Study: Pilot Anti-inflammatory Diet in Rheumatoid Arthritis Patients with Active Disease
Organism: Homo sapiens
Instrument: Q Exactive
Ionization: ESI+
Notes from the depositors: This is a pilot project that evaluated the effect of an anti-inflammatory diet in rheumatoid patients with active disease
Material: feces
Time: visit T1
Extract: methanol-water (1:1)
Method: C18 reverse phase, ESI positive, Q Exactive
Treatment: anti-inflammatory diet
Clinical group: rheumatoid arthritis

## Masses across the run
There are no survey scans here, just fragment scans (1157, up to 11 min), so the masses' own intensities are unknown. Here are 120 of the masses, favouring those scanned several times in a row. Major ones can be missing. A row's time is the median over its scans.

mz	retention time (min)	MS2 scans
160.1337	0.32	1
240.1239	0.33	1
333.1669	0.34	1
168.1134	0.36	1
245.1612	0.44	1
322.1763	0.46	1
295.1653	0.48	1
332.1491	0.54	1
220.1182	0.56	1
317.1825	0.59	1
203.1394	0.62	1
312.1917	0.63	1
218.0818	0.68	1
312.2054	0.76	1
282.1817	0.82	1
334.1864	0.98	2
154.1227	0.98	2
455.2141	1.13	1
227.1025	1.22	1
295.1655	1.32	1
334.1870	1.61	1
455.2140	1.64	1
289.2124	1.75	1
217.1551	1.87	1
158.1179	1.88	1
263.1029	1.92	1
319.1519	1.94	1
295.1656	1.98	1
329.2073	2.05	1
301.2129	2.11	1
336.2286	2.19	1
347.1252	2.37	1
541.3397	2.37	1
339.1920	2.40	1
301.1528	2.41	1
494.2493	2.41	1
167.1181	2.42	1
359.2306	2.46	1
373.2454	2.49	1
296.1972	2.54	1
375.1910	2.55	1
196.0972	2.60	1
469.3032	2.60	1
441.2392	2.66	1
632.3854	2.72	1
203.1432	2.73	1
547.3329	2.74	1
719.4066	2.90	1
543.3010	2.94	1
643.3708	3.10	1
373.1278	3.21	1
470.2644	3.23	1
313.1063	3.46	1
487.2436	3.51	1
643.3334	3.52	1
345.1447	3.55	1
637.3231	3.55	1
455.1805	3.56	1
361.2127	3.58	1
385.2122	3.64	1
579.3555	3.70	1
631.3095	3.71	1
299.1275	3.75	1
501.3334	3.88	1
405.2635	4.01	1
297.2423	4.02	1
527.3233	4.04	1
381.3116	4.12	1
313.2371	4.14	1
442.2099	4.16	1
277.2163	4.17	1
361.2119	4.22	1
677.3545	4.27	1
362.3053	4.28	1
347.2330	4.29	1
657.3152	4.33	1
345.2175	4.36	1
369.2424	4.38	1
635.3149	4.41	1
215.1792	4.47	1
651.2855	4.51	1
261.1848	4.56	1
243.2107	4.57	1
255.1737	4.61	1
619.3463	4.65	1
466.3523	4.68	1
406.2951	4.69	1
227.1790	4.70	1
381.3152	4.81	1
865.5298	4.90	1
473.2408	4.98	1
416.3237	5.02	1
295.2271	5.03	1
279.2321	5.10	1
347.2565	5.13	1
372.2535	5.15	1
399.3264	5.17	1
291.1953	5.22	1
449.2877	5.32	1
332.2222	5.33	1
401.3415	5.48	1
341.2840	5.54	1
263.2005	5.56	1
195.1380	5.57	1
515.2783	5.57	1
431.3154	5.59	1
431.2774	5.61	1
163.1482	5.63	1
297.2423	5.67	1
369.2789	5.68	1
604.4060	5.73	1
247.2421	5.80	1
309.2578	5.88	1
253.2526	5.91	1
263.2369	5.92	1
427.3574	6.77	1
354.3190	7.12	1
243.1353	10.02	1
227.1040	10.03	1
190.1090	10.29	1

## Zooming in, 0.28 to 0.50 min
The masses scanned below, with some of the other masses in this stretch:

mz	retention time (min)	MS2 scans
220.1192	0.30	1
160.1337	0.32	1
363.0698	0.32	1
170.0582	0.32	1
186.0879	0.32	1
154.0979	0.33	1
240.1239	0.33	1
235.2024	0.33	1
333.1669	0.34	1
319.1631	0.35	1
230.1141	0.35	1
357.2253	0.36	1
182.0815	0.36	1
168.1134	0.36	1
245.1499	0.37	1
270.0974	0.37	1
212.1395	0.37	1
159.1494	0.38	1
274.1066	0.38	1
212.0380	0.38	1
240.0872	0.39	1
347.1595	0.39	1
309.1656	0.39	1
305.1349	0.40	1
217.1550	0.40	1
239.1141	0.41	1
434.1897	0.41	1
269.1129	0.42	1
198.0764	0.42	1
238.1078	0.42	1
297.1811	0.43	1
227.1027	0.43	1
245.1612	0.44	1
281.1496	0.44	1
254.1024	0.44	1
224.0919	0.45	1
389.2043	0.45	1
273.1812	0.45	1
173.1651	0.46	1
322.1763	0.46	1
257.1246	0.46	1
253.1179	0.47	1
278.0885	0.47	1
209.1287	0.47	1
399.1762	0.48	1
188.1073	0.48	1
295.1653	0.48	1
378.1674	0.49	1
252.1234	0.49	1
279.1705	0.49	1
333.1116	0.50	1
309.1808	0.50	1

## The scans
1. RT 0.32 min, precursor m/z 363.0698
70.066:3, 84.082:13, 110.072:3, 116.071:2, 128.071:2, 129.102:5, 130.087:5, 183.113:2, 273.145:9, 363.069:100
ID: Low-mass fragments fit 130.087 C6H12NO2+, 128.071 C6H10NO2+, 116.071 C5H10NO2+, 110.072 C5H8N3+, 84.082 C5H10N+, 70.066 C4H8N+. Possible markers: 110.072 (histidine immonium), 84.082 (lysine or pipecolate immonium), 70.066 (proline immonium). No confident formula. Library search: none.

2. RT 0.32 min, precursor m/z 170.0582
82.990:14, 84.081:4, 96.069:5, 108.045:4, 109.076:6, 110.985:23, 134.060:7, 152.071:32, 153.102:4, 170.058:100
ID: Precursor loses C3H9N to 110.985. Low-mass fragments fit 108.045 C6H6NO+. No confident formula. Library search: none.

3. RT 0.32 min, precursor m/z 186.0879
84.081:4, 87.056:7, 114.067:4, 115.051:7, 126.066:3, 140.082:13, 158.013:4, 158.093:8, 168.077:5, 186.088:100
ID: Ion formula C7H12N3O3+; adduct and structure open. (p = 0.98).
Peaks: m/z 84.081 C5H10N+ | m/z 87.056 C3H7N2O+ (loss of C4H5NO2) | m/z 114.067 C4H8N3O+ (loss of C3H4O2) | m/z 115.051 C4H7N2O2+ (loss of C3H5NO) | m/z 126.066 C5H8N3O+ (loss of C2H4O2) | m/z 140.082 C6H10N3O+ (loss of CH2O2) | m/z 158.093 C6H12N3O2+ (loss of CO) | m/z 168.077 C7H10N3O2+ (loss of H2O) | m/z 186.088 C7H12N3O3+ precursor

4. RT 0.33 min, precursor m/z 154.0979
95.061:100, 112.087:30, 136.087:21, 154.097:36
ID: Likely N-Acetylhistamine, CC(=O)NCCc1c[nH]cn1 (C7H11N3O, [M+H]+). (p = 0.88).
Peaks: m/z 95.061 C5H7N2+ (loss of C2H5NO) | m/z 112.087 C5H10N3+ (loss of C2H2O) | m/z 136.087 C7H10N3+ (loss of H2O) | m/z 154.097 C7H12N3O+ precursor
Ranked candidates for C7H11N3O [M+H]+: N-Acetylhistamine, CC(=O)NCCc1c[nH]cn1 0.88 | other 0.12

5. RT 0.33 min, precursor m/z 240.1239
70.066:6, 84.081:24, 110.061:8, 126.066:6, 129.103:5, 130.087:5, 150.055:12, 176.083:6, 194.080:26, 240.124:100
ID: Tentative composition C12H18NO4+. This scan alone may not settle the call. (p = 0.84).
Peaks: m/z 70.066 C4H8N+ | m/z 84.081 C5H10N+ | m/z 110.061 C6H8NO+ | m/z 130.087 C6H12NO2+ | m/z 150.055 C8H8NO2+ (loss of C4H10O2) | m/z 176.083 C11H12O2+• | m/z 240.124 C12H18NO4+ precursor

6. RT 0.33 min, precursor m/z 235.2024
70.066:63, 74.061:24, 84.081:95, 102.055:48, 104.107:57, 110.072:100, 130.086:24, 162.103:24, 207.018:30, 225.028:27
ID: Low-mass fragments fit 104.107 C5H14NO+, 74.061 C3H8NO+. Possible markers: 104.107 (choline). No confident formula. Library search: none.

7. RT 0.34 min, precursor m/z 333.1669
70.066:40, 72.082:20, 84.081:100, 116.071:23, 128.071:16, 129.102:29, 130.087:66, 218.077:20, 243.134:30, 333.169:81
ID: Precursor loses C8H13NO5 to 130.087. Low-mass fragments fit 130.087 C6H12NO2+, 129.102 C6H13N2O+, 116.071 C5H10NO2+, 84.081 C5H10N+, 72.082 C4H10N+, 70.066 C4H8N+. Possible markers: 84.081 (lysine or pipecolate immonium), 70.066 (proline immonium). Tentative formulas, best first: C15H21N6O3+, score 0.10. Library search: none.

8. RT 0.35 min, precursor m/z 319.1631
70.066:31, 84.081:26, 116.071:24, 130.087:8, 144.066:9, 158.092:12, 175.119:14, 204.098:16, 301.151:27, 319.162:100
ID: Low-mass fragments fit 158.092 C6H12N3O2+, 144.066 C6H10NO3+, 130.087 C6H12NO2+, 116.071 C5H10NO2+, 84.081 C5H10N+, 70.066 C4H8N+. Possible markers: 84.081 (lysine or pipecolate immonium), 70.066 (proline immonium). No confident formula. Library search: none.

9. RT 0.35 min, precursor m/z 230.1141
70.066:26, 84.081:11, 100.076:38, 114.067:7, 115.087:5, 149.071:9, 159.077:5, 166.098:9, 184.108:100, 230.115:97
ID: Ion formula C9H16N3O4+; adduct and structure open. (p = 0.99).
Peaks: m/z 70.066 C4H8N+ | m/z 84.081 C5H10N+ | m/z 100.076 C5H10NO+ | m/z 114.067 C4H8N3O+ | m/z 115.087 C5H11N2O+ | m/z 149.071 C8H9N2O+ | m/z 159.077 C6H11N2O3+ (loss of C3H5NO) | m/z 166.098 C8H12N3O+ (loss of CH2O2 + H2O) | m/z 184.108 C8H14N3O2+ (loss of CH2O2) | m/z 230.115 C9H16N3O4+ precursor

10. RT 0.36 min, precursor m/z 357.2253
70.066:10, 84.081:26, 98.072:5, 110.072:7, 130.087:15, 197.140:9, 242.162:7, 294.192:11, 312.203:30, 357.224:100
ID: Likely formula C15H28N6O4 ([M+H]+, ion C15H29N6O4+). (p = 0.83).
Peaks: m/z 70.066 C4H8N+ | m/z 84.081 C5H10N+ | m/z 98.072 C4H8N3+ | m/z 110.072 C5H8N3+ | m/z 130.087 C6H12NO2+ | m/z 197.140 C9H17N4O+ | m/z 242.162 C10H20N5O2+ | m/z 294.192 C14H24N5O2+ (loss of CH5NO2) | m/z 312.203 C14H26N5O3+ (loss of CH3NO) | m/z 357.224 C15H29N6O4+ precursor
Ranked candidates for C15H28N6O4 [M+H]+: CC1NC(=NCCCC(N)C(=O)O)NC1=NCCCCC(N)C(=O)O 0.45 | other 0.55

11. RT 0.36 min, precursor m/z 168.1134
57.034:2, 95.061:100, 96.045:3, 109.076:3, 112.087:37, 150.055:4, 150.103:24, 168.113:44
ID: Level 2: C8H13N3O | [M+H]+ | CCC(=O)NCCc1c[nH]cn1.
Peaks: m/z 57.034 C3H5O+ | m/z 95.061 C5H7N2+ (loss of C3H7NO) | m/z 96.045 C5H6NO+ (loss of C3H8N2) | m/z 109.076 C6H9N2+ (loss of C2H5NO) | m/z 112.087 C5H10N3+ (loss of C3H4O) | m/z 150.103 C8H12N3+ (loss of H2O) | m/z 168.113 C8H14N3O+ precursor

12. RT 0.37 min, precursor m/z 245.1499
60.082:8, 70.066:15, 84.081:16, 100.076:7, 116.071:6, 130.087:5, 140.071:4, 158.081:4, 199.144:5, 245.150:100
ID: Ion formula C11H21N2O4+; adduct and structure open. (p = 0.99).
Peaks: m/z 60.082 C3H10N+ | m/z 70.066 C4H8N+ | m/z 84.081 C5H10N+ | m/z 100.076 C5H10NO+ | m/z 116.071 C5H10NO2+ | m/z 130.087 C6H12NO2+ | m/z 140.071 C7H10NO2+ | m/z 158.081 C7H12NO3+ (loss of C4H9NO) | m/z 199.144 C10H19N2O2+ (loss of CH2O2) | m/z 245.150 C11H21N2O4+ precursor

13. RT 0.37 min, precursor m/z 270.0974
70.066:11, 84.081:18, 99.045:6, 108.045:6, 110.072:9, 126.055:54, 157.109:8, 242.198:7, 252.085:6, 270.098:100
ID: Ion formula C12H16NO6+; adduct and structure open. (p = 0.98).
Peaks: m/z 70.066 C4H8N+ | m/z 84.081 C5H10N+ | m/z 99.045 C5H7O2+ | m/z 108.045 C6H6NO+ | m/z 126.055 C6H8NO2+ | m/z 270.098 C12H16NO6+ precursor

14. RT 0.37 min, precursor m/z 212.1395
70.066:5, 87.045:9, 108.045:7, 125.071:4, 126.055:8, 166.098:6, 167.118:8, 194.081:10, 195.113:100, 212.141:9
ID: Ion formula C10H18N3O2+; adduct and structure open. (p = 0.99).
Peaks: m/z 70.066 C4H8N+ | m/z 87.045 C4H7O2+ | m/z 108.045 C6H6NO+ | m/z 125.071 C6H9N2O+ (loss of C4H9NO) | m/z 126.055 C6H8NO2+ (loss of C4H10N2) | m/z 166.098 C8H12N3O+ (loss of C2H6O) | m/z 167.118 C9H15N2O+ (loss of CH3NO) | m/z 195.113 C10H15N2O2+ (loss of NH3) | m/z 212.141 C10H18N3O2+ precursor
Ranked candidates: O=C1C2CCCN2C(=O)C2CCCN12 as [M+NH4]+ 0.17 | NCCCC1NC(=O)C2CCCN2C1=O as [M+H]+ 0.04 | other 0.79

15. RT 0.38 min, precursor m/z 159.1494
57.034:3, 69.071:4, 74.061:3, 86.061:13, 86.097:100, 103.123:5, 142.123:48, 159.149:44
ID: Neutral formula C8H18N2O ([M+H]+); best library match C3:0 Cadaverine, SMILES CCC(=O)NCCCCCN. A positional isomer or stereoisomer could give the same spectrum.
Peaks: m/z 57.034 C3H5O+ | m/z 69.071 C5H9+ (loss of C3H10N2O) | m/z 74.061 C3H8NO+ (loss of C5H11N) | m/z 86.061 C4H8NO+ (loss of C4H11N) | m/z 86.097 C5H12N+ (loss of C3H7NO) | m/z 103.123 C5H15N2+ (loss of C3H4O) | m/z 142.123 C8H16NO+ (loss of NH3) | m/z 159.149 C8H19N2O+ precursor

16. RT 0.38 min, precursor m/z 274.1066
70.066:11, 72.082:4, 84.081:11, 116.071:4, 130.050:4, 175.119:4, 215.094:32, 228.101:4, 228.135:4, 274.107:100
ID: Precursor loses CH2O2 to 228.101. Tentative formulas, best first: C15H16NO4+, score 0.70. Top candidate: [M+H]+ of C15H15NO4. Assuming C15H16NO4+: peaks explained: 130.050 C5H8NO3+, 116.071 C5H10NO2+, 84.081 C5H10N+, 72.082 C4H10N+, 70.066 C4H8N+. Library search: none.

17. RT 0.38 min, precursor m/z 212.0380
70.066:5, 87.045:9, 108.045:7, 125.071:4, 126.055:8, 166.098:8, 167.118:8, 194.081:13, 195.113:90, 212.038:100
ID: Tentative composition C9H10NO3S+. Another ion of the same compound would help confirm this.

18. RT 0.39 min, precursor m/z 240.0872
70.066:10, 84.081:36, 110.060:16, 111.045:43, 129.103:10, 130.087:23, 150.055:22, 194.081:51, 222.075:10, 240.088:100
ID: Likely formula C11H13NO5 ([M+H]+, ion C11H14NO5+). (p = 0.90).
Peaks: m/z 70.066 C4H8N+ | m/z 84.081 C5H10N+ | m/z 110.060 C6H8NO+ | m/z 111.045 C6H7O2+ | m/z 150.055 C8H8NO2+ (loss of C3H6O3) | m/z 194.081 C10H12NO3+ (loss of CH2O2) | m/z 240.088 C11H14NO5+ precursor
Ranked candidates for C11H13NO5 [M+H]+: O=C(O)C1CCC(=O)N1Cc1ccc(CO)o1 (in silico) 0.08 | O=C(O)CCC(Nc1ccc(O)cc1)C(=O)O (in silico) 0.06 | other 0.86

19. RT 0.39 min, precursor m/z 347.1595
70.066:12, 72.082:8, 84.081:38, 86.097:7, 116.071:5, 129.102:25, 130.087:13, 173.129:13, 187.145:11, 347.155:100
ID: Low-mass fragments fit 130.087 C6H12NO2+, 129.102 C6H13N2O+, 116.071 C5H10NO2+, 86.097 C5H12N+, 84.081 C5H10N+, 72.082 C4H10N+, 70.066 C4H8N+. Possible markers: 86.097 (leucine or isoleucine immonium), 84.081 (lysine or pipecolate immonium), 70.066 (proline immonium). Tentative formulas, best first: C18H23N2O5+, score 0.23. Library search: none.

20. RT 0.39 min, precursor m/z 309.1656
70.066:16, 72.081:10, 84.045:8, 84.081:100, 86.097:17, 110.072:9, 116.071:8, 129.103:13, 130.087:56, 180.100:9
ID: Likely formula C12H24N2O7 ([M+H]+, ion C12H25N2O7+). (p = 0.91).
Peaks: m/z 70.066 C4H8N+ | m/z 72.081 C4H10N+ | m/z 84.045 C4H6NO+ | m/z 84.081 C5H10N+ | m/z 86.097 C5H12N+ | m/z 116.071 C5H10NO2+ | m/z 129.103 C6H13N2O+ | m/z 130.087 C6H12NO2+
Ranked candidates for C12H24N2O7 [M+H]+: fructosyl-lysine, NC(CCCCNCC(=O)C(O)C(O)C(O)CO)C(=O)O 0.22 | NCCCCC(NCC(=O)C(O)C(O)C(O)CO)C(=O)O 0.11 | NCCCCC(NCC1(O)OC(CO)C(O)C1O)C(=O)O 0.04 | NCCCCC(NCC1(O)OCC(O)C(O)C1O)C(=O)O 0.04 | other 0.59

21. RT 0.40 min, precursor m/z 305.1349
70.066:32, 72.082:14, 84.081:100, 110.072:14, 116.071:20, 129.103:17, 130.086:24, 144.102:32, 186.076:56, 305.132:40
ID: Likely formula C12H20N2O7 ([M+H]+, ion C12H21N2O7+). (p = 0.91).
Peaks: m/z 70.066 C4H8N+ | m/z 72.082 C4H10N+ | m/z 84.081 C5H10N+ | m/z 116.071 C5H10NO2+ | m/z 129.103 C6H13N2O+ | m/z 130.086 C6H12NO2+ | m/z 144.102 C7H14NO2+ | m/z 186.076 C8H12NO4+ | m/z 305.132 C12H21N2O7+ precursor

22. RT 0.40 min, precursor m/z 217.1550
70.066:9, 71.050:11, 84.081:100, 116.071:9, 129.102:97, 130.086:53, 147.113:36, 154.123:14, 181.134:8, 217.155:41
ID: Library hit: Lys-C4:0; C10H20N2O3; [M+H]+; CCCC(=O)NC(CCCCN)C(=O)O. The isomer C4:0 N-Acyl Lysine (CCCC(=O)NCCCCC(N)C(=O)O) fits about as well.
Peaks: m/z 70.066 C4H8N+ | m/z 71.050 C4H7O+ | m/z 84.081 C5H10N+ | m/z 116.071 C5H10NO2+ | m/z 129.102 C6H13N2O+ (loss of C4H8O2) | m/z 130.086 C6H12NO2+ (loss of C4H9NO) | m/z 147.113 C6H15N2O2+ (loss of C4H6O) | m/z 154.123 C9H16NO+ (loss of CH5NO2) | m/z 181.134 C10H17N2O+ (loss of 2 H2O) | m/z 217.155 C10H21N2O3+ precursor

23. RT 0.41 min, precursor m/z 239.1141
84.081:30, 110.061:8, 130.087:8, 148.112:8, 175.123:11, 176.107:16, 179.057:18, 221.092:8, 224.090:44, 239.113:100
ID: Tentative formulas, best first: C10H15N4O3+, score 0.76. Top candidate: [M+H]+ of C10H14N4O3. Assuming C10H15N4O3+: fragments: 179.057 C7H7N4O2+, 130.087 C6H12NO2+, 110.061 C6H8NO+, 84.081 C5H10N+. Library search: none.

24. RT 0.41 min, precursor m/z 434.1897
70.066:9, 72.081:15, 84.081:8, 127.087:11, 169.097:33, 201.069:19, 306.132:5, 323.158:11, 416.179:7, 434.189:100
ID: Likely formula C17H31N5O4S2 ([M+H]+, ion C17H32N5O4S2+). (p = 0.87). Likely class: Carboxylic acids and derivatives.
Peaks: m/z 70.066 C4H8N+ | m/z 72.081 C4H10N+ | m/z 84.081 C5H10N+ | m/z 127.087 C6H11N2O+ | m/z 169.097 C8H13N2O2+ | m/z 306.132 C12H24N3O2S2+ | m/z 323.158 C12H27N4O2S2+ | m/z 416.179 C17H30N5O3S2+ (loss of H2O) | m/z 434.189 C17H32N5O4S2+ precursor

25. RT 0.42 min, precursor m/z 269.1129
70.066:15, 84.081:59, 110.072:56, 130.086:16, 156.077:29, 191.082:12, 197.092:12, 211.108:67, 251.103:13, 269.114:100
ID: Comes out with scan 21, and the two masses fit one molecule, C12H20N2O7, as [M+H]+ there and [M+H-2H2O]+ here. So this ion is probably C12H17N2O5+.
Peaks: m/z 70.066 C4H8N+ | m/z 84.081 C5H10N+ | m/z 130.086 C6H12NO2+ | m/z 191.082 C10H11N2O2+ (loss of C2H6O3) | m/z 197.092 C9H13N2O3+ (loss of C3H4O2) | m/z 211.108 C10H15N2O3+ (loss of C2H2O2) | m/z 251.103 C12H15N2O4+ (loss of H2O) | m/z 269.114 C12H17N2O5+ precursor
Ranked candidates for C12H16N2O5 [M+H]+: Ser-Tyr, NC(CO)C(=O)NC(Cc1ccc(O)cc1)C(=O)O 0.30 | other 0.70

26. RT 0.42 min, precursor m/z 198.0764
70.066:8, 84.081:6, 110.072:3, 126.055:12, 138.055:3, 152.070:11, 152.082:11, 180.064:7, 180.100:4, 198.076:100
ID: Ion formula C9H12NO4+; adduct and structure open. (p = 0.99).
Peaks: m/z 70.066 C4H8N+ | m/z 84.081 C5H10N+ | m/z 126.055 C6H8NO2+ (loss of C3H4O2) | m/z 138.055 C7H8NO2+ (loss of C2H4O2) | m/z 152.070 C8H10NO2+ (loss of CH2O2) | m/z 198.076 C9H12NO4+ precursor

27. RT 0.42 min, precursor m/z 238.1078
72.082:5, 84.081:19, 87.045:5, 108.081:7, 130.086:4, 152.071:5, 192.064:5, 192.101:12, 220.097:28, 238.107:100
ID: Ion formula C12H16NO4+; adduct and structure open. (p = 0.98).
Peaks: m/z 72.082 C4H10N+ | m/z 84.081 C5H10N+ | m/z 87.045 C4H7O2+ | m/z 108.081 C7H10N+ | m/z 130.086 C6H12NO2+ | m/z 152.071 C8H10NO2+ (loss of C4H6O2) | m/z 220.097 C12H14NO3+ (loss of H2O) | m/z 238.107 C12H16NO4+ precursor

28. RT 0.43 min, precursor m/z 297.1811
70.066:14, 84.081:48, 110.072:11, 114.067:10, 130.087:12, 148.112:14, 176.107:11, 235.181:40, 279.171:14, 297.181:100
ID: Ion formula C15H25N2O4+; adduct and structure open. (p = 0.95).
Peaks: m/z 70.066 C4H8N+ | m/z 84.081 C5H10N+ | m/z 130.087 C6H12NO2+ | m/z 148.112 C10H14N+ | m/z 176.107 C11H14NO+ | m/z 235.181 C14H23N2O+ (loss of CH2O3) | m/z 279.171 C15H23N2O3+ (loss of H2O) | m/z 297.181 C15H25N2O4+ precursor

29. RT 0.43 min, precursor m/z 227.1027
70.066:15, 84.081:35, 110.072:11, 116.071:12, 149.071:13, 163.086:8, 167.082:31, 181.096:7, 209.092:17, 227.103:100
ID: Ion formula C10H15N2O4+; adduct and structure open. (p = 1.00).
Peaks: m/z 70.066 C4H8N+ | m/z 84.081 C5H10N+ | m/z 116.071 C5H10NO2+ | m/z 149.071 C8H9N2O+ (loss of C2H6O3) | m/z 163.086 C9H11N2O+ (loss of CH2O2 + H2O) | m/z 167.082 C8H11N2O2+ (loss of C2H4O2) | m/z 209.092 C10H13N2O3+ (loss of H2O) | m/z 227.103 C10H15N2O4+ precursor
Ranked candidates for C10H14N2O4 [M+H]+: Carbidopa, CC(Cc1ccc(O)c(O)c1)(NN)C(=O)O 0.21 | other 0.79

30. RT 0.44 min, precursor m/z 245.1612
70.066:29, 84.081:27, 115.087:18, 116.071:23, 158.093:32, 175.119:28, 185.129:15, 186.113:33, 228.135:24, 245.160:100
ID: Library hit: C4:0 N-Acyl Arginine; C10H20N4O3; [M+H]+; CCCC(=O)NC(CCCN=C(N)N)C(=O)O. Isomers are not excluded.
Peaks: m/z 70.066 C4H8N+ | m/z 115.087 C5H11N2O+ | m/z 116.071 C5H10NO2+ | m/z 158.093 C6H12N3O2+ (loss of C4H9NO) | m/z 175.119 C6H15N4O2+ (loss of C4H6O) | m/z 185.129 C9H17N2O2+ (loss of CH4N2O) | m/z 186.113 C9H16NO3+ (loss of CH5N3) | m/z 228.135 C10H18N3O3+ (loss of NH3) | m/z 245.160 C10H21N4O3+ precursor

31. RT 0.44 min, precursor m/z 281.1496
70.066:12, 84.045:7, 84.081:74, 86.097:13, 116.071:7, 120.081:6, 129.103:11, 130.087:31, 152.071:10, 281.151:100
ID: Ion formula C14H21N2O4+; adduct and structure open. (p = 0.95).
Peaks: m/z 70.066 C4H8N+ | m/z 84.045 C4H6NO+ | m/z 84.081 C5H10N+ | m/z 86.097 C5H12N+ | m/z 116.071 C5H10NO2+ | m/z 120.081 C8H10N+ | m/z 129.103 C6H13N2O+ | m/z 130.087 C6H12NO2+ | m/z 152.071 C8H10NO2+ | m/z 281.151 C14H21N2O4+ precursor

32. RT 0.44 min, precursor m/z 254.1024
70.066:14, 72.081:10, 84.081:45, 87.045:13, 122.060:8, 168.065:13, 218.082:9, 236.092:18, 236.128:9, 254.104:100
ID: Ion formula C12H16NO5+; adduct and structure open. (p = 0.96).
Peaks: m/z 70.066 C4H8N+ | m/z 72.081 C4H10N+ | m/z 84.081 C5H10N+ | m/z 87.045 C4H7O2+ | m/z 122.060 C7H8NO+ | m/z 168.065 C8H10NO3+ (loss of C4H6O2) | m/z 218.082 C12H12NO3+ (loss of 2 H2O) | m/z 236.092 C12H14NO4+ (loss of H2O) | m/z 254.104 C12H16NO5+ precursor
Ranked candidates for C12H15NO5 [M+H]+: O=C(O)CCCn1c(O)c2c(c1O)C1CCC2O1 0.09 | O=Cc1ccc2n1CC1(CC(O)C(CO)O1)OC2 0.09 | other 0.82

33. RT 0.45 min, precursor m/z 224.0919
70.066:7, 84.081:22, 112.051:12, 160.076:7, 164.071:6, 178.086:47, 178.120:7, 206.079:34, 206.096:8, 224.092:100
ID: Ion formula C11H14NO4+; adduct and structure open. (p = 0.99).
Peaks: m/z 70.066 C4H8N+ | m/z 84.081 C5H10N+ | m/z 160.076 C10H10NO+ (loss of CH2O2 + H2O) | m/z 164.071 C9H10NO2+ (loss of C2H4O2) | m/z 178.086 C10H12NO2+ (loss of CH2O2) | m/z 224.092 C11H14NO4+ precursor

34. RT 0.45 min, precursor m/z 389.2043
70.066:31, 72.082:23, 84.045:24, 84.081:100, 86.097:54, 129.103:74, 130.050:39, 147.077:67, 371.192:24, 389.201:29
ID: [M+H]+ of C16H28N4O7; a weak lead is Gln-Leu-Glu, CC(C)CC(NC(=O)C(N)CCC(N)=O)C(=O)NC(CCC(=O)O)C(=O)O or something close to it. (p = 0.52).
Peaks: m/z 70.066 C4H8N+ | m/z 72.082 C4H10N+ | m/z 84.045 C4H6NO+ | m/z 84.081 C5H10N+ | m/z 86.097 C5H12N+ | m/z 129.103 C6H13N2O+ | m/z 130.050 C5H8NO3+ | m/z 147.077 C5H11N2O3+ | m/z 371.192 C16H27N4O6+ (loss of H2O) | m/z 389.201 C16H29N4O7+ precursor

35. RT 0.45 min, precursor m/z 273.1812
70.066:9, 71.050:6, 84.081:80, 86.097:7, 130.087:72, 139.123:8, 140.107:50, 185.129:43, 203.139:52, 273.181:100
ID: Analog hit: Lys-C4:0 | CCCC(=O)NC(CCCCN)C(=O)O | [M+H]+ | delta +56.0262 | +C3H4O. (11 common, 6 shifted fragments) Likely C13H24N2O4, observed as [M+H]+. The formula is firmer than the structure.
Peaks: m/z 70.066 C4H8N+ | m/z 71.050 C4H7O+ | m/z 84.081 C5H10N+ | m/z 86.097 C5H12N+ | m/z 130.087 C6H12NO2+ | m/z 140.107 C8H14NO+ | m/z 185.129 C9H17N2O2+ (loss of C4H8O2) | m/z 203.139 C9H19N2O3+ (loss of C4H6O) | m/z 273.181 C13H25N2O4+ precursor

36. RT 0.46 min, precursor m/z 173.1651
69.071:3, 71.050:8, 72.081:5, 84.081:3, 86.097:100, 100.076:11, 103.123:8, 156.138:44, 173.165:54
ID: Likely formula C9H20N2O ([M+H]+, ion C9H21N2O+). (p = 0.99).
Peaks: m/z 71.050 C4H7O+ | m/z 72.081 C4H10N+ | m/z 86.097 C5H12N+ (loss of C4H9NO) | m/z 100.076 C5H10NO+ (loss of C4H11N) | m/z 103.123 C5H15N2+ (loss of C4H6O) | m/z 156.138 C9H18NO+ (loss of NH3) | m/z 173.165 C9H21N2O+ precursor
Ranked candidates for C9H20N2O [M+H]+: N-(5-aminopentyl)butanamide, CCCC(=O)NCCCCCN (in silico) 0.11 | N-(5-aminopentyl)-2-methylpropanamide, CC(C)C(=O)NCCCCCN 0.05 | other 0.84

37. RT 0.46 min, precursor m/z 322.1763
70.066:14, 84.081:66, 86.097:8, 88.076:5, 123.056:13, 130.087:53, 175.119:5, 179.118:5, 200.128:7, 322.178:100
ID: Tentative composition C16H24N3O4+. The call may need more than this one scan. (p = 0.62).
Peaks: m/z 70.066 C4H8N+ | m/z 84.081 C5H10N+ | m/z 86.097 C5H12N+ | m/z 88.076 C4H10NO+ | m/z 123.056 C6H7N2O+ | m/z 130.087 C6H12NO2+ | m/z 179.118 C10H15N2O+ | m/z 200.128 C10H18NO3+ | m/z 322.178 C16H24N3O4+ precursor

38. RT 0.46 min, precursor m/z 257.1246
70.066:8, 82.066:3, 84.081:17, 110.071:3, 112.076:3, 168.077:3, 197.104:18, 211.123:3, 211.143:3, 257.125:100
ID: Tentative composition C10H17N4O4+. (p = 0.53).
Peaks: m/z 70.066 C4H8N+ | m/z 82.066 C5H8N+ | m/z 84.081 C5H10N+ | m/z 110.071 C5H8N3+ | m/z 112.076 C6H10NO+ | m/z 168.077 C7H10N3O2+ (loss of C3H7NO2) | m/z 197.104 C8H13N4O2+ (loss of C2H4O2) | m/z 257.125 C10H17N4O4+ precursor

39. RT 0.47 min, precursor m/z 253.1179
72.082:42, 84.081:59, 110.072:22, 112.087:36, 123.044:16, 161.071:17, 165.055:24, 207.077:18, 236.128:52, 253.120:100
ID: Tentative composition C12H17N2O4+. (p = 0.69).
Peaks: m/z 72.082 C4H10N+ | m/z 84.081 C5H10N+ | m/z 123.044 C7H7O2+ | m/z 161.071 C9H9N2O+ (loss of C3H8O3) | m/z 165.055 C9H9O3+ (loss of C3H8N2O) | m/z 207.077 C10H11N2O3+ (loss of C2H6O) | m/z 253.120 C12H17N2O4+ precursor
Ranked candidates for C12H16N2O4 [M+H]+: CC(N)C(=O)NC(Cc1ccc(O)cc1)C(=O)O 0.08 | H-Beta-Ala-Tyr-OH, NCCC(=O)NC(Cc1ccc(O)cc1)C(=O)O 0.04 | other 0.88

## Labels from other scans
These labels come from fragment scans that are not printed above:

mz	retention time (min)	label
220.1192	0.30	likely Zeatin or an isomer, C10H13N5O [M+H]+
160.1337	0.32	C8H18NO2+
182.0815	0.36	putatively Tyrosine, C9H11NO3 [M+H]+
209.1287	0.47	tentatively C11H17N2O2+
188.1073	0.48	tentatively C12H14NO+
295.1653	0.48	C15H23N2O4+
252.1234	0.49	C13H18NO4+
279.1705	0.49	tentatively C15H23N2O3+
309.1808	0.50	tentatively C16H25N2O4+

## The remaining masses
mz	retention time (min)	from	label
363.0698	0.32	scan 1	no label
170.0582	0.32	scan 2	no label
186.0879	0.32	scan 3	C7H12N3O3+
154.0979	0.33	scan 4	likely N-Acetylhistamine, C7H11N3O [M+H]+
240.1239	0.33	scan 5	tentatively C12H18NO4+
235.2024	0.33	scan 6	no label
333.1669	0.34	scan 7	no label
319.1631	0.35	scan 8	no label
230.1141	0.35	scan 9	C9H16N3O4+
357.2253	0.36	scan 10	probably C15H28N6O4 [M+H]+
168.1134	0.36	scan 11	putatively CCC(=O)NCCc1c[nH]cn1, C8H13N3O [M+H]+
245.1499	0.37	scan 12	C11H21N2O4+
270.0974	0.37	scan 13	C12H16NO6+
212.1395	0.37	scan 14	C10H18N3O2+
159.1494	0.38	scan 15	putatively C3:0 Cadaverine, C8H18N2O [M+H]+
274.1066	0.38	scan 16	no label
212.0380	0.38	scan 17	tentatively C9H10NO3S+
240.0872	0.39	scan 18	probably C11H13NO5 [M+H]+
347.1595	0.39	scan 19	no label
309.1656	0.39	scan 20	probably C12H24N2O7 [M+H]+
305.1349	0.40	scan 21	probably C12H20N2O7 [M+H]+
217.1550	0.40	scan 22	putatively Lys-C4:0 or an isomer, C10H20N2O3 [M+H]+
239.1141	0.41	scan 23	no label
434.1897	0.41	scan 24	probably C17H31N5O4S2 [M+H]+
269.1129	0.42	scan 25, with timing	probably [M+H-2H2O]+ of the molecule that gives 305.1349 (C12H20N2O7)
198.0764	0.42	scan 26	C9H12NO4+
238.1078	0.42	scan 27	C12H16NO4+
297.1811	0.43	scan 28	C15H25N2O4+
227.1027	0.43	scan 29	C10H15N2O4+
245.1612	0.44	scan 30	putatively C4:0 N-Acyl Arginine, C10H20N4O3 [M+H]+
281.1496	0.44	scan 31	C14H21N2O4+
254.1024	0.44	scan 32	C12H16NO5+
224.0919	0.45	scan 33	C11H14NO4+
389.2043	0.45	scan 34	tentatively Gln-Leu-Glu or an isomer, C16H28N4O7 [M+H]+
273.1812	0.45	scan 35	probably C13H24N2O4 [M+H]+
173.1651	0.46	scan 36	probably C9H20N2O [M+H]+
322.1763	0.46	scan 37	tentatively C16H24N3O4+
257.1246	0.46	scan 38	tentatively C10H17N4O4+
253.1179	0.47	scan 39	tentatively C12H17N2O4+
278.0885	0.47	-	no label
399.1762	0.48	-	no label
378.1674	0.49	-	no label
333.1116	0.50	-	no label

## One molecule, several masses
- At 0.40 min, 2 masses probably come from one molecule, C12H20N2O7: 305.1349 [M+H]+ and 269.1129 [M+H-2H2O]+.